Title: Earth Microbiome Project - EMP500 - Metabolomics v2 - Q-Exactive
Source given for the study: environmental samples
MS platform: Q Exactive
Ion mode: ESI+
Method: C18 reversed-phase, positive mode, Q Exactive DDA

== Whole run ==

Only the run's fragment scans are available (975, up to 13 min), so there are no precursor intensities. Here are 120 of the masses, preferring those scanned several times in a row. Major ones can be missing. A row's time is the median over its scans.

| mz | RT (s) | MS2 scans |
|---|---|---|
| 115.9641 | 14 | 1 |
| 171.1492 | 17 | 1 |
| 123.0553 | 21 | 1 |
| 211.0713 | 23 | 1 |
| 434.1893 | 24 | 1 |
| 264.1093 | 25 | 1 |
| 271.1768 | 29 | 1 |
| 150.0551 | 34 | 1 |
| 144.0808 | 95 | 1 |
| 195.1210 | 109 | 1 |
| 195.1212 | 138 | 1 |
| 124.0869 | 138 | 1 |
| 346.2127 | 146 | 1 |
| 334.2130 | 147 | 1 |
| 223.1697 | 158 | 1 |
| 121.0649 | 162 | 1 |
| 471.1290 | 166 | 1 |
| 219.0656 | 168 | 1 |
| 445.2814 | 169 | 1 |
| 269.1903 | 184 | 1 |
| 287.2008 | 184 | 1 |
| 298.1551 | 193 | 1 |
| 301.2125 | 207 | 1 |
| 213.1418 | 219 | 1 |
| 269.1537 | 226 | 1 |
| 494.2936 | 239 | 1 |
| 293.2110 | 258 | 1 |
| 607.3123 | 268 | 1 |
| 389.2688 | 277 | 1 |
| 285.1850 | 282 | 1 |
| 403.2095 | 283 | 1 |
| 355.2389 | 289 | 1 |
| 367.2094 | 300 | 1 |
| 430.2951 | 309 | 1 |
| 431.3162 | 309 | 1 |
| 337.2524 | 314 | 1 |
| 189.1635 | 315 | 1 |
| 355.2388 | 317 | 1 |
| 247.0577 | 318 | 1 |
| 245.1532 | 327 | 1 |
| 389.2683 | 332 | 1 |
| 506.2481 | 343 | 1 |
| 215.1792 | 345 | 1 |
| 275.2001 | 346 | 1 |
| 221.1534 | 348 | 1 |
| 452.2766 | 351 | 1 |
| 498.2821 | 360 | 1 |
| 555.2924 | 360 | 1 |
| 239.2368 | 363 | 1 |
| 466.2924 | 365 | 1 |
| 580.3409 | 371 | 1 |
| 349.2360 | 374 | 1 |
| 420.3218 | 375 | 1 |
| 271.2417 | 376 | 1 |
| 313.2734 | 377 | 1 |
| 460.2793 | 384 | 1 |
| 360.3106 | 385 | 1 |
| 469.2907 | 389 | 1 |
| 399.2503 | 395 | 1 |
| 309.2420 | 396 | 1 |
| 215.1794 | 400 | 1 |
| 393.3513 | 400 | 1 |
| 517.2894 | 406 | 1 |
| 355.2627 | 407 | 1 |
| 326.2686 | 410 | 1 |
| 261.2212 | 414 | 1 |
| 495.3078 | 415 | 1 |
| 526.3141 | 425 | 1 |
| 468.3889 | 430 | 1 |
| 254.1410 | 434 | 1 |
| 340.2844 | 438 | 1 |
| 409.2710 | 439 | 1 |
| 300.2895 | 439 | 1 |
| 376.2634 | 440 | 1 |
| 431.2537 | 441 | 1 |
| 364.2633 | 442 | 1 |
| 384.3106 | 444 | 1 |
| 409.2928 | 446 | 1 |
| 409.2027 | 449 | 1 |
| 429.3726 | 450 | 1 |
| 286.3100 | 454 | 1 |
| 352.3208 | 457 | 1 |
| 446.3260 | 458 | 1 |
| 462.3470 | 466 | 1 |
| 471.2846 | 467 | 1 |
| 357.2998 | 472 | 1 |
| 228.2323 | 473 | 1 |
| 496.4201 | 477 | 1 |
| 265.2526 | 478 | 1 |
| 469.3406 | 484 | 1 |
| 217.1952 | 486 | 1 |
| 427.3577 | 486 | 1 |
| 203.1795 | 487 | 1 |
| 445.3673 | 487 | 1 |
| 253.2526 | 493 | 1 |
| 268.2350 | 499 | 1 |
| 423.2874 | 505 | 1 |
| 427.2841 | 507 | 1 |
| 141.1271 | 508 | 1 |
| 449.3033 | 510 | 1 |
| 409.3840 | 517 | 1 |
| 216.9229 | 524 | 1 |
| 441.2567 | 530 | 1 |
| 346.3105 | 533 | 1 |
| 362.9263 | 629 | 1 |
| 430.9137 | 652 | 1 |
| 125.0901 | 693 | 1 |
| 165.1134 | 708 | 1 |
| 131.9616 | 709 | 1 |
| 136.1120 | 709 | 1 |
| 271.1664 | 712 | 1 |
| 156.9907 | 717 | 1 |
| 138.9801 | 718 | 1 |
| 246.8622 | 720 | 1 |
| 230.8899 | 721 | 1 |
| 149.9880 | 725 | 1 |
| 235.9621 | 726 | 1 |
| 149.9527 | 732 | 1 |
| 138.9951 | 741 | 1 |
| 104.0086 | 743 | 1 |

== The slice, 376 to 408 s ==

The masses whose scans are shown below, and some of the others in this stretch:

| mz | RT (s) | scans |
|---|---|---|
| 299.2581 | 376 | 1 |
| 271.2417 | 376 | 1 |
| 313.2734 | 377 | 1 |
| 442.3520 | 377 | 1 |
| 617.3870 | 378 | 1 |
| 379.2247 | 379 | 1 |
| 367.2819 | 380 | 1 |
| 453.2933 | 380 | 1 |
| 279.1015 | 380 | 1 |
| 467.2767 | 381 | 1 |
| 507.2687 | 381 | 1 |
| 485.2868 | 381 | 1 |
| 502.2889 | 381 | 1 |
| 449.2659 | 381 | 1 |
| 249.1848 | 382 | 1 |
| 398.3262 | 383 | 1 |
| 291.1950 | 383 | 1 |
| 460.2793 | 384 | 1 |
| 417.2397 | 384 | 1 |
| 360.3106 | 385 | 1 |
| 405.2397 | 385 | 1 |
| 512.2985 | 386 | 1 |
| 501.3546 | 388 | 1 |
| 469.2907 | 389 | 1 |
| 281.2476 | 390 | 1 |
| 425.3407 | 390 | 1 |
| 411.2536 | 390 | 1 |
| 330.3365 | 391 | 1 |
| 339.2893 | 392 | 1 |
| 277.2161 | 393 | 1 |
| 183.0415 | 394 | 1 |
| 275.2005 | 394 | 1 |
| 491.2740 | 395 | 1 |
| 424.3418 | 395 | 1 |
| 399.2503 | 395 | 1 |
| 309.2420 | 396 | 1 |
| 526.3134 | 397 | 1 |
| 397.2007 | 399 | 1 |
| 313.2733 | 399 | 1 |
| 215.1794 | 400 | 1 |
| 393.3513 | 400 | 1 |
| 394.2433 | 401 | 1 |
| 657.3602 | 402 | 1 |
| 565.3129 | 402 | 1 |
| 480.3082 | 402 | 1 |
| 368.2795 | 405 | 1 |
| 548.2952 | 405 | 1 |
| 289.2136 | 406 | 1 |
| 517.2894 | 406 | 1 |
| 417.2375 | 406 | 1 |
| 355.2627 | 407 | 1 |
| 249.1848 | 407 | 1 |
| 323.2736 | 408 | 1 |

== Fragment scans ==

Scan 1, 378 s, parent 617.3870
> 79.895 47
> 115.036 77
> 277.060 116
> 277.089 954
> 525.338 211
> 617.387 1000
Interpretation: Best ion formula, uncertain: C30H58NaO11+.
Peaks: m/z 115.036 C3H8NaO3+; m/z 277.089 C9H18NaO8+; m/z 617.387 C30H58NaO11+ (precursor)

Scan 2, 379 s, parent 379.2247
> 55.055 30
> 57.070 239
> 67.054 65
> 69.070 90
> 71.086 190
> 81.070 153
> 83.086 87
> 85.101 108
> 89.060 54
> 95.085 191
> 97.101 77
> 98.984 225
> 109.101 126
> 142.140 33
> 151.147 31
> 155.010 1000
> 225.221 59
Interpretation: Low-mass fragments fit 109.101 C8H13+, 97.101 C7H13+, 95.085 C7H11+, 89.060 C4H9O2+, 85.101 C6H13+, 83.086 C6H11+, 81.070 C6H9+, 71.086 C5H11+, 69.070 C5H9+, 67.054 C5H7+, 57.070 C4H9+. Formula candidates: C18H36O6P+ 0.23. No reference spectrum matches.

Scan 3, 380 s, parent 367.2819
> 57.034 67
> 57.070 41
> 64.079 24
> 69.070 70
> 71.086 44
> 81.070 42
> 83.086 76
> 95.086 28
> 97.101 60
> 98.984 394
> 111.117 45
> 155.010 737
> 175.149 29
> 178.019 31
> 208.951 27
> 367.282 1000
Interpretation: The ion is C20H40NaO4+. Another ion of the same compound would help confirm this.

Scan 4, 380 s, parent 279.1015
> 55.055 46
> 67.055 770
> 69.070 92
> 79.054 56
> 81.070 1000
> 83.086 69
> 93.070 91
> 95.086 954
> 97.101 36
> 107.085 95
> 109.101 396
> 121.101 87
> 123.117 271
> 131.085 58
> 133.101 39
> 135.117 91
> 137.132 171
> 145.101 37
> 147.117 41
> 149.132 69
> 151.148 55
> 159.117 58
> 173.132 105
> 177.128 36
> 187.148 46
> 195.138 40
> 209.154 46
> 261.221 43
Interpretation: Best ion formula, uncertain: C18H15O3+.

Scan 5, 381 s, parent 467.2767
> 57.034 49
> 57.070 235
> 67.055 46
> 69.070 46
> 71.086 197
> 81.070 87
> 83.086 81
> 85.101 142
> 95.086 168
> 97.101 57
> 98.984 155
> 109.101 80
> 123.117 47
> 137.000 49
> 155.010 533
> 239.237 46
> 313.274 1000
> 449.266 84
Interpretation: Best ion formula, uncertain: C22H44O8P+.
Peaks: m/z 57.034 C3H5O+; m/z 57.070 C4H9+; m/z 67.055 C5H7+; m/z 69.070 C5H9+; m/z 71.086 C5H11+; m/z 81.070 C6H9+; m/z 83.086 C6H11+; m/z 85.101 C6H13+; m/z 95.086 C7H11+; m/z 97.101 C7H13+; m/z 98.984 H4O4P+; m/z 109.101 C8H13+; m/z 123.117 C9H15+; m/z 137.000 C3H6O4P+; m/z 155.010 C3H8O5P+; m/z 239.237 C16H31O+; m/z 313.274 C19H37O3+ loss of C3H7O5P; m/z 449.266 C22H42O7P+ loss of H2O

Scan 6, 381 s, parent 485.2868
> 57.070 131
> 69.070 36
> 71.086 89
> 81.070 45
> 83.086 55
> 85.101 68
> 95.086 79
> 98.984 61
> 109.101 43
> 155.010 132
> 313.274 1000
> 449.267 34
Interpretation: Level 3: C22H45O9P | [M+H]+ | LPG 16:0 or isomer.
Peaks: m/z 109.101 C8H13+; m/z 155.010 C3H8O5P+; m/z 313.274 C19H37O3+ loss of C3H9O6P; m/z 449.267 C22H42O7P+ loss of 2 H2O

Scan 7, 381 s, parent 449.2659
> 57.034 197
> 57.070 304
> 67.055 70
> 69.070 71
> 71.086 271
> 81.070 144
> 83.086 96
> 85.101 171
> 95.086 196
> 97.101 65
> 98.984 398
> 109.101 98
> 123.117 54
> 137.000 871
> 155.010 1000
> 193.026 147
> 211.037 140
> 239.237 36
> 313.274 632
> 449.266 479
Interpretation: Comes out with scan 6, and the two masses fit one molecule, C22H45O9P, as [M+H]+ there and [M+H-2H2O]+ here. From this scan alone: Low-mass fragments fit 123.117 C9H15+, 109.101 C8H13+, 97.101 C7H13+, 95.086 C7H11+, 85.101 C6H13+, 83.086 C6H11+, 81.070 C6H9+, 71.086 C5H11+, 69.070 C5H9+, 67.055 C5H7+, 57.070 C4H9+, 57.034 C3H5O+. Formula candidates: C22H42O7P+ 0.38. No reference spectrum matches.

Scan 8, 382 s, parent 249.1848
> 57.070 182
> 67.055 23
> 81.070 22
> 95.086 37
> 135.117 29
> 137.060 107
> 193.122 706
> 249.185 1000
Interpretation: [M+H]+ of C16H24O2, probably 3',5'-Bis(tert-butyl)-4'-hydroxyacetophenone, CC(=O)c1cc(C(C)(C)C)c(O)c(C(C)(C)C)c1.
Peaks: m/z 57.070 C4H9+ from *C(C)(C)C; m/z 95.086 C7H11+ loss of C9H14O2; m/z 135.117 C10H15+ loss of C6H10O2; m/z 137.060 C8H9O2+ loss of C8H16; m/z 193.122 C12H17O2+ from *c1cc(C(C)=O)cc(C(C)(C)C)c1O; m/z 249.185 C16H25O2+ (precursor)
Chance of each structure for C16H24O2 [M+H]+: 3',5'-Bis(tert-butyl)-4'-hydroxyacetophenone, CC(=O)c1cc(C(C)(C)C)c(O)c(C(C)(C)C)c1, p=0.75; 1-(3,5-ditert-butyl-2-hydroxyphenyl)ethanone, CC(=O)c1cc(C(C)(C)C)cc(C(C)(C)C)c1O, p=0.03; 7-tert-butyl-2,2,8-trimethyl-3,4-dihydrochromen-6-ol, Cc1c2c(cc(O)c1C(C)(C)C)CCC(C)(C)O2, p=0.03; none of these, p=0.19

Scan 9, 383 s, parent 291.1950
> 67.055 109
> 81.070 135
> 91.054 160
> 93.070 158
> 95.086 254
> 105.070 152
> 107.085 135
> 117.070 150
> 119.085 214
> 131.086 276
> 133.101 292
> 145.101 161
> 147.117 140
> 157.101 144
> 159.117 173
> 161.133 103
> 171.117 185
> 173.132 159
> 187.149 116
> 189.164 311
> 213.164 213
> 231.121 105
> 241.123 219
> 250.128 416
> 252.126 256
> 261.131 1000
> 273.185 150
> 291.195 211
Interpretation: Best ion formula, uncertain: C18H27O3+.
Peaks: m/z 67.055 C5H7+; m/z 81.070 C6H9+; m/z 91.054 C7H7+; m/z 93.070 C7H9+ loss of C11H18O3; m/z 95.086 C7H11+ loss of C11H16O3; m/z 105.070 C8H9+ loss of C10H18O3; m/z 107.085 C8H11+ loss of C10H16O3; m/z 117.070 C9H9+ loss of C9H18O3; m/z 119.085 C9H11+ loss of C9H16O3; m/z 131.086 C10H11+ loss of C8H16O3; m/z 133.101 C10H13+ loss of C8H14O3; m/z 145.101 C11H13+ loss of C7H14O3; m/z 147.117 C11H15+ loss of C7H12O3; m/z 157.101 C12H13+ loss of C6H14O3; m/z 159.117 C12H15+ loss of C6H12O3; m/z 161.133 C12H17+ loss of C6H10O3; m/z 171.117 C13H15+ loss of C5H12O3; m/z 173.132 C13H17+ loss of C5H10O3; m/z 187.149 C14H19+ loss of C4H8O3; m/z 189.164 C14H21+ loss of C4H6O3; m/z 213.164 C16H21+ loss of C2H6O3; m/z 273.185 C18H25O2+ loss of H2O; m/z 291.195 C18H27O3+ (precursor)

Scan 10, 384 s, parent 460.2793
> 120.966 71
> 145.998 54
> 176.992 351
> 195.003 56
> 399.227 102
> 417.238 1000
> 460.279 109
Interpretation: A weak lead: LPE O-16:1, C21H44NO6P, [M+Na]+.
Peaks: m/z 145.998 C2H6NNaO3P+; m/z 176.992 C3H7NaO5P+; m/z 195.003 C3H9NaO6P+; m/z 399.227 C19H37NaO5P+ loss of C2H7NO; m/z 417.238 C19H39NaO6P+ loss of C2H5N; m/z 460.279 C21H44NNaO6P+ (precursor)

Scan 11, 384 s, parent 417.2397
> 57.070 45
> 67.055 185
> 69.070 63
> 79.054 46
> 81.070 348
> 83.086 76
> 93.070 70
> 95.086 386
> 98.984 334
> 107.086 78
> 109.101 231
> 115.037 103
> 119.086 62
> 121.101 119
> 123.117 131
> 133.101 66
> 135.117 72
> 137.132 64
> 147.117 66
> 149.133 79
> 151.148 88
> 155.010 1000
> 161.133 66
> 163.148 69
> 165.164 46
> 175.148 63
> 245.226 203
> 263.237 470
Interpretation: Best ion formula, uncertain: C21H38O6P+.
Peaks: m/z 57.070 C4H9+; m/z 67.055 C5H7+; m/z 69.070 C5H9+; m/z 79.054 C6H7+; m/z 81.070 C6H9+; m/z 83.086 C6H11+; m/z 93.070 C7H9+; m/z 95.086 C7H11+; m/z 98.984 H4O4P+; m/z 107.086 C8H11+; m/z 109.101 C8H13+; m/z 119.086 C9H11+; m/z 121.101 C9H13+; m/z 123.117 C9H15+; m/z 133.101 C10H13+; m/z 135.117 C10H15+; m/z 137.132 C10H17+; m/z 147.117 C11H15+; m/z 149.133 C11H17+; m/z 151.148 C11H19+; m/z 155.010 C3H8O5P+; m/z 161.133 C12H17+; m/z 163.148 C12H19+; m/z 165.164 C12H21+; m/z 175.148 C13H19+; m/z 245.226 C18H29+ loss of C3H9O6P; m/z 263.237 C18H31O+ loss of C3H7O5P
Chance of each structure for C21H37O6P [M+H]+: CPA(18:2(9Z,12Z)/0:0), CCCCCC=CCC=CCCCCCCCC(=O)OCC1COP(=O)(O)O1, p=0.43; none of these, p=0.57

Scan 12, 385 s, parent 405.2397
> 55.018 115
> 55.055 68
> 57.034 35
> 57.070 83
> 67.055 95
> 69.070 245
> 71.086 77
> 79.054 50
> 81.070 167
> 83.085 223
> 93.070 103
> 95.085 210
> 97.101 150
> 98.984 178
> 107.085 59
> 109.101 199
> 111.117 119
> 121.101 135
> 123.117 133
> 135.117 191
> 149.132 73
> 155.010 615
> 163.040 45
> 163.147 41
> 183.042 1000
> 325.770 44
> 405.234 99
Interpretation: Best ion formula, uncertain: C22H38KO4+. Another ion of the same compound would help confirm this.
Peaks: m/z 55.018 C3H3O+; m/z 55.055 C4H7+; m/z 57.070 C4H9+; m/z 67.055 C5H7+; m/z 69.070 C5H9+; m/z 71.086 C5H11+; m/z 79.054 C6H7+; m/z 81.070 C6H9+; m/z 83.085 C6H11+; m/z 93.070 C7H9+; m/z 95.085 C7H11+; m/z 97.101 C7H13+; m/z 98.984 C2H4KO2+; m/z 107.085 C8H11+; m/z 109.101 C8H13+; m/z 111.117 C8H15+; m/z 121.101 C9H13+; m/z 123.117 C9H15+; m/z 135.117 C10H15+; m/z 149.132 C11H17+; m/z 155.010 C5H8KO3+; m/z 163.147 C12H19+; m/z 183.042 C7H12KO3+

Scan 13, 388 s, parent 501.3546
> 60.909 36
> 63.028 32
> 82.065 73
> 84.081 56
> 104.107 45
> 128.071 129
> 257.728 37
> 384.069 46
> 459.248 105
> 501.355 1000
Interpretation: Low-mass fragments fit 128.071 C6H10NO2+, 104.107 C5H14NO+, 84.081 C5H10N+, 82.065 C5H8N+. No confident formula. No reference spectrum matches.

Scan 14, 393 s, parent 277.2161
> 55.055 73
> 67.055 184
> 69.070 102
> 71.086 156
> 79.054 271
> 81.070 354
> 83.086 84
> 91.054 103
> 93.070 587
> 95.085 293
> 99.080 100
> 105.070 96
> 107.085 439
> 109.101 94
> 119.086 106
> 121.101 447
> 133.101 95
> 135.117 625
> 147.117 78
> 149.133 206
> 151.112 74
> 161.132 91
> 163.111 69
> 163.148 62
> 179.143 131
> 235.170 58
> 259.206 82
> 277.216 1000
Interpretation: The ion is C18H29O2+.
Peaks: m/z 55.055 C4H7+; m/z 67.055 C5H7+; m/z 69.070 C5H9+; m/z 71.086 C5H11+; m/z 79.054 C6H7+ loss of C12H22O2; m/z 81.070 C6H9+ loss of C12H20O2; m/z 83.086 C6H11+ loss of C12H18O2; m/z 91.054 C7H7+ loss of C11H22O2; m/z 93.070 C7H9+ loss of C11H20O2; m/z 95.085 C7H11+ loss of C11H18O2; m/z 99.080 C6H11O+ loss of C12H18O; m/z 105.070 C8H9+ loss of C10H20O2; m/z 107.085 C8H11+ loss of C10H18O2; m/z 109.101 C8H13+ loss of C10H16O2; m/z 119.086 C9H11+ loss of C9H18O2; m/z 121.101 C9H13+ loss of C9H16O2; m/z 133.101 C10H13+ loss of C8H16O2; m/z 135.117 C10H15+ loss of C8H14O2; m/z 147.117 C11H15+ loss of C7H14O2; m/z 149.133 C11H17+ loss of C7H12O2; m/z 151.112 C10H15O+ loss of C8H14O; m/z 161.132 C12H17+ loss of C6H12O2; m/z 163.111 C11H15O+ loss of C7H14O; m/z 163.148 C12H19+ loss of C6H10O2; m/z 179.143 C12H19O+ loss of C6H10O; m/z 235.170 C15H23O2+ loss of C3H6; m/z 259.206 C18H27O+ loss of H2O; m/z 277.216 C18H29O2+ (precursor)

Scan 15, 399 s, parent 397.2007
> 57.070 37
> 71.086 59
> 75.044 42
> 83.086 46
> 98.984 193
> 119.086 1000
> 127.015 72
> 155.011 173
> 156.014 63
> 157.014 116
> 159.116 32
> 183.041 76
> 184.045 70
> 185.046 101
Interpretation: The ion is C24H29O5+. This scan alone may not settle the call.
Peaks: m/z 71.086 C5H11+; m/z 75.044 C3H7O2+; m/z 83.086 C6H11+; m/z 119.086 C9H11+
Chance of each structure for C24H30O6 [M+H-H2O]+: Dimethyldibenzylidene sorbitol, Cc1ccc(C2OC3COC(c4ccc(C)c(C)c4)OC3C(C(O)CO)O2)cc1C, p=0.17; Cc1ccc(C)c(C2OC3COC(c4cc(C)ccc4C)OC3C(C(O)CO)O2)c1, p=0.06; none of these, p=0.77

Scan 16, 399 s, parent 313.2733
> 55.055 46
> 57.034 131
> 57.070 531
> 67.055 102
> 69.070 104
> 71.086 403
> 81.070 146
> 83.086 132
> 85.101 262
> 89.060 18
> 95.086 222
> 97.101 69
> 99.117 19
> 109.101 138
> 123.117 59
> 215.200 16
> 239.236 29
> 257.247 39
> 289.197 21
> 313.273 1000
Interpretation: The ion is C19H37O3+. Class: Glycerolipids.
Peaks: m/z 55.055 C4H7+; m/z 57.034 C3H5O+; m/z 57.070 C4H9+; m/z 67.055 C5H7+; m/z 69.070 C5H9+; m/z 71.086 C5H11+; m/z 81.070 C6H9+; m/z 83.086 C6H11+; m/z 85.101 C6H13+; m/z 95.086 C7H11+; m/z 97.101 C7H13+; m/z 109.101 C8H13+; m/z 123.117 C9H15+ loss of C10H22O3; m/z 239.236 C16H31O+ loss of C3H6O2; m/z 257.247 C16H33O2+ loss of C3H4O; m/z 313.273 C19H37O3+ (precursor)

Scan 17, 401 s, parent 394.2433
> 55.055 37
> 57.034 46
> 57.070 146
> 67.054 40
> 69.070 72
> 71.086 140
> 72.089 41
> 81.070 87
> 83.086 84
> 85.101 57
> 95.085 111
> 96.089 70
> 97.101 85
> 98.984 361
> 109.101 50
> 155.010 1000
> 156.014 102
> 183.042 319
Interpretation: The ion is C19H38O6P+. Class: Glycerophospholipids. The selected precursor is its M+1 isotope peak.

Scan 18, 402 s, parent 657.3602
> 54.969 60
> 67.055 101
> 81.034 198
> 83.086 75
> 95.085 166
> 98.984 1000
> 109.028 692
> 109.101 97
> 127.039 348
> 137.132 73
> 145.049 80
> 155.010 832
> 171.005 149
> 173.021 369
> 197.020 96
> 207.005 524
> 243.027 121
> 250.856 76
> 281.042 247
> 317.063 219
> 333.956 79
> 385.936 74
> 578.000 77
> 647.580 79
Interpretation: Low-mass fragments fit 137.132 C10H17+, 127.039 C6H7O3+, 109.101 C8H13+, 109.028 C6H5O2+, 95.085 C7H11+, 83.086 C6H11+, 81.034 C5H5O+, 67.055 C5H7+. Formula candidates: C30H58O13P+ 0.32; C35H54NaO10+ 0.16. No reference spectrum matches.

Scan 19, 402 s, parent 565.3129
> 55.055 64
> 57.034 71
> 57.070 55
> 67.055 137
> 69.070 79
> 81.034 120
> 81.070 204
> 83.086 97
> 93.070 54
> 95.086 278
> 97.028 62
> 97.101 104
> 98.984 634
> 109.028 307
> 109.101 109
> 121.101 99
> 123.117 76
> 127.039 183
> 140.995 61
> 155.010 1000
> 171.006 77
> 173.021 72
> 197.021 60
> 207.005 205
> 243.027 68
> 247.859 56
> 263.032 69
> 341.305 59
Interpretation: Best ion formula, uncertain: C27H50O10P+.
Peaks: m/z 55.055 C4H7+; m/z 57.034 C3H5O+; m/z 57.070 C4H9+; m/z 67.055 C5H7+; m/z 69.070 C5H9+; m/z 81.034 C5H5O+; m/z 81.070 C6H9+; m/z 83.086 C6H11+; m/z 93.070 C7H9+; m/z 95.086 C7H11+; m/z 97.028 C5H5O2+; m/z 97.101 C7H13+; m/z 98.984 H4O4P+; m/z 109.028 C6H5O2+; m/z 109.101 C8H13+; m/z 121.101 C9H13+; m/z 123.117 C9H15+; m/z 127.039 C6H7O3+; m/z 140.995 C2H6O5P+; m/z 155.010 C3H8O5P+; m/z 171.006 C3H8O6P+; m/z 173.021 C3H10O6P+; m/z 197.021 C5H10O6P+; m/z 207.005 C6H8O6P+; m/z 263.032 C9H12O7P+; m/z 341.305 C21H41O3+

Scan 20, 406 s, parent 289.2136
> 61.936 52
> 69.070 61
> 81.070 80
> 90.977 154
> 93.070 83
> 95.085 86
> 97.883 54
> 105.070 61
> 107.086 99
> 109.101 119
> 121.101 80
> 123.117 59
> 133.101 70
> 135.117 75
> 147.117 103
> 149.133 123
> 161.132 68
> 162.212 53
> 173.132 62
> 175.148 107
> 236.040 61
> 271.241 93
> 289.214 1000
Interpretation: The ion is C17H30NaO2+. Another ion of the same compound would help confirm this.
Peaks: m/z 69.070 C5H9+; m/z 81.070 C6H9+; m/z 93.070 C7H9+ loss of C10H21NaO2; m/z 95.085 C7H11+ loss of C10H19NaO2; m/z 105.070 C8H9+; m/z 107.086 C8H11+ loss of C9H19NaO2; m/z 109.101 C8H13+ loss of C9H17NaO2; m/z 121.101 C9H13+ loss of C8H17NaO2; m/z 123.117 C9H15+ loss of C8H15NaO2; m/z 133.101 C10H13+; m/z 135.117 C10H15+ loss of C7H15NaO2; m/z 147.117 C11H15+; m/z 149.133 C11H17+ loss of C6H13NaO2; m/z 161.132 C12H17+; m/z 175.148 C13H19+; m/z 289.214 C17H30NaO2+ (precursor)

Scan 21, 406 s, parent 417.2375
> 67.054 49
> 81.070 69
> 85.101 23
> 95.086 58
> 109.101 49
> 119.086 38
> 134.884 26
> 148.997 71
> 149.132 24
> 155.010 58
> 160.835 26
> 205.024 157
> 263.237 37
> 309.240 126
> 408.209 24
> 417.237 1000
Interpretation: Likely formula C19H39O6P ([M+Na]+, ion C19H39NaO6P+).
Peaks: m/z 67.054 C5H7+; m/z 81.070 C6H9+; m/z 85.101 C6H13+; m/z 95.086 C7H11+; m/z 109.101 C8H13+; m/z 119.086 C9H11+; m/z 148.997 C2H7NaO4P+; m/z 149.132 C11H17+; m/z 205.024 C5H11NaO5P+; m/z 263.237 C18H31O+; m/z 309.240 C17H34NaO3+ loss of C2H5O3P; m/z 417.237 C19H39NaO6P+ (precursor)

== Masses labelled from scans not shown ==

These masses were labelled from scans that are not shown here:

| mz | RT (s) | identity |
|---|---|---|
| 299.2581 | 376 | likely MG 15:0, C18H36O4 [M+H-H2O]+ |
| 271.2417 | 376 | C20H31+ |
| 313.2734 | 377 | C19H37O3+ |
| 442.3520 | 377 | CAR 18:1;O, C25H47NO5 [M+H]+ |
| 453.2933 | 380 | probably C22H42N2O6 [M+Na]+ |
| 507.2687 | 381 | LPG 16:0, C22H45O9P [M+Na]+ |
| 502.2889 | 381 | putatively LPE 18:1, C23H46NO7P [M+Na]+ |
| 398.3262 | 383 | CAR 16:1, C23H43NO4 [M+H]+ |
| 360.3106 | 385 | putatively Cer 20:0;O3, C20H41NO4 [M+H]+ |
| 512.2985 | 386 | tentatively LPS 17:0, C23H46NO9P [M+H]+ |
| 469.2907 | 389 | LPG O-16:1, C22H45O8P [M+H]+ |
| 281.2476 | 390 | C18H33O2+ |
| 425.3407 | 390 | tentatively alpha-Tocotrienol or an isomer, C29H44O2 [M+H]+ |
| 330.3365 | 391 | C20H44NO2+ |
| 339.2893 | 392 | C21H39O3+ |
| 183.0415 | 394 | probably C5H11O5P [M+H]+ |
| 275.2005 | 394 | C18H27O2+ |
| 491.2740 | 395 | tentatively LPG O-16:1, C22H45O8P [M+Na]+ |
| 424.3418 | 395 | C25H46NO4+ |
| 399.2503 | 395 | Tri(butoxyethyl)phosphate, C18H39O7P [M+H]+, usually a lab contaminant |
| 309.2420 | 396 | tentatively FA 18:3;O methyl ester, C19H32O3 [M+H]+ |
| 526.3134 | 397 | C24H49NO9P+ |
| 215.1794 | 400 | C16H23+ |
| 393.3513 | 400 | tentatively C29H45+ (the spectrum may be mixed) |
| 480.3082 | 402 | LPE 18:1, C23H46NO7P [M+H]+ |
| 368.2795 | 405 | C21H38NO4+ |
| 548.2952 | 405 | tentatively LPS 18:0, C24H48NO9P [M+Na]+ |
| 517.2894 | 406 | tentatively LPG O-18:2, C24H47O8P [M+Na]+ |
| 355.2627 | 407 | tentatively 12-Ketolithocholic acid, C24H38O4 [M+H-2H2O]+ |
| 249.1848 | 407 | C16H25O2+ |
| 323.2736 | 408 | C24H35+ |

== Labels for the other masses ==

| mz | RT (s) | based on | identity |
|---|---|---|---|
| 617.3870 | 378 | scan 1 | tentatively C30H58NaO11+ |
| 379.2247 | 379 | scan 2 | unlabelled |
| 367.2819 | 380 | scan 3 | probably C20H40NaO4+ |
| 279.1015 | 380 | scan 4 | tentatively C18H15O3+ |
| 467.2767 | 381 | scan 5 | tentatively C22H44O8P+ |
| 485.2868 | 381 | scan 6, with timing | probably [M+H]+ of the molecule that gives 507.2687 (LPG 16:0) |
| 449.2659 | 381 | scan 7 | unlabelled |
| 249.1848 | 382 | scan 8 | likely 3',5'-Bis(tert-butyl)-4'-hydroxyacetophenone, C16H24O2 [M+H]+, usually a lab contaminant |
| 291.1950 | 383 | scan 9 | tentatively C18H27O3+ |
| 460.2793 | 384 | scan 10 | tentatively LPE O-16:1, C21H44NO6P [M+Na]+ |
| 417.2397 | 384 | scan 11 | tentatively C21H38O6P+ |
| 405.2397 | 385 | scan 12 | tentatively C22H38KO4+ |
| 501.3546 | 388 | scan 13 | unlabelled |
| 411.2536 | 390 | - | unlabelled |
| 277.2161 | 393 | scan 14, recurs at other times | C18H29O2+ (perhaps background, or a peak's tail) |
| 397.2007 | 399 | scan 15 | probably C24H29O5+ |
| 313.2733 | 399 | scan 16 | C19H37O3+ |
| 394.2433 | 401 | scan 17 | perhaps an isotope peak of C19H38O6P+ |
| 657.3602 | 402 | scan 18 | unlabelled |
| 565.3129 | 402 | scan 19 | tentatively C27H50O10P+ |
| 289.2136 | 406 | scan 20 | probably C17H30NaO2+ |
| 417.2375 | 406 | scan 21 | probably C19H39O6P [M+Na]+ |

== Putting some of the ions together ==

- At 381 s, 2 masses probably come from one molecule, LPG 16:0 (C22H45O9P): 507.2687 [M+Na]+ and 485.2868 [M+H]+.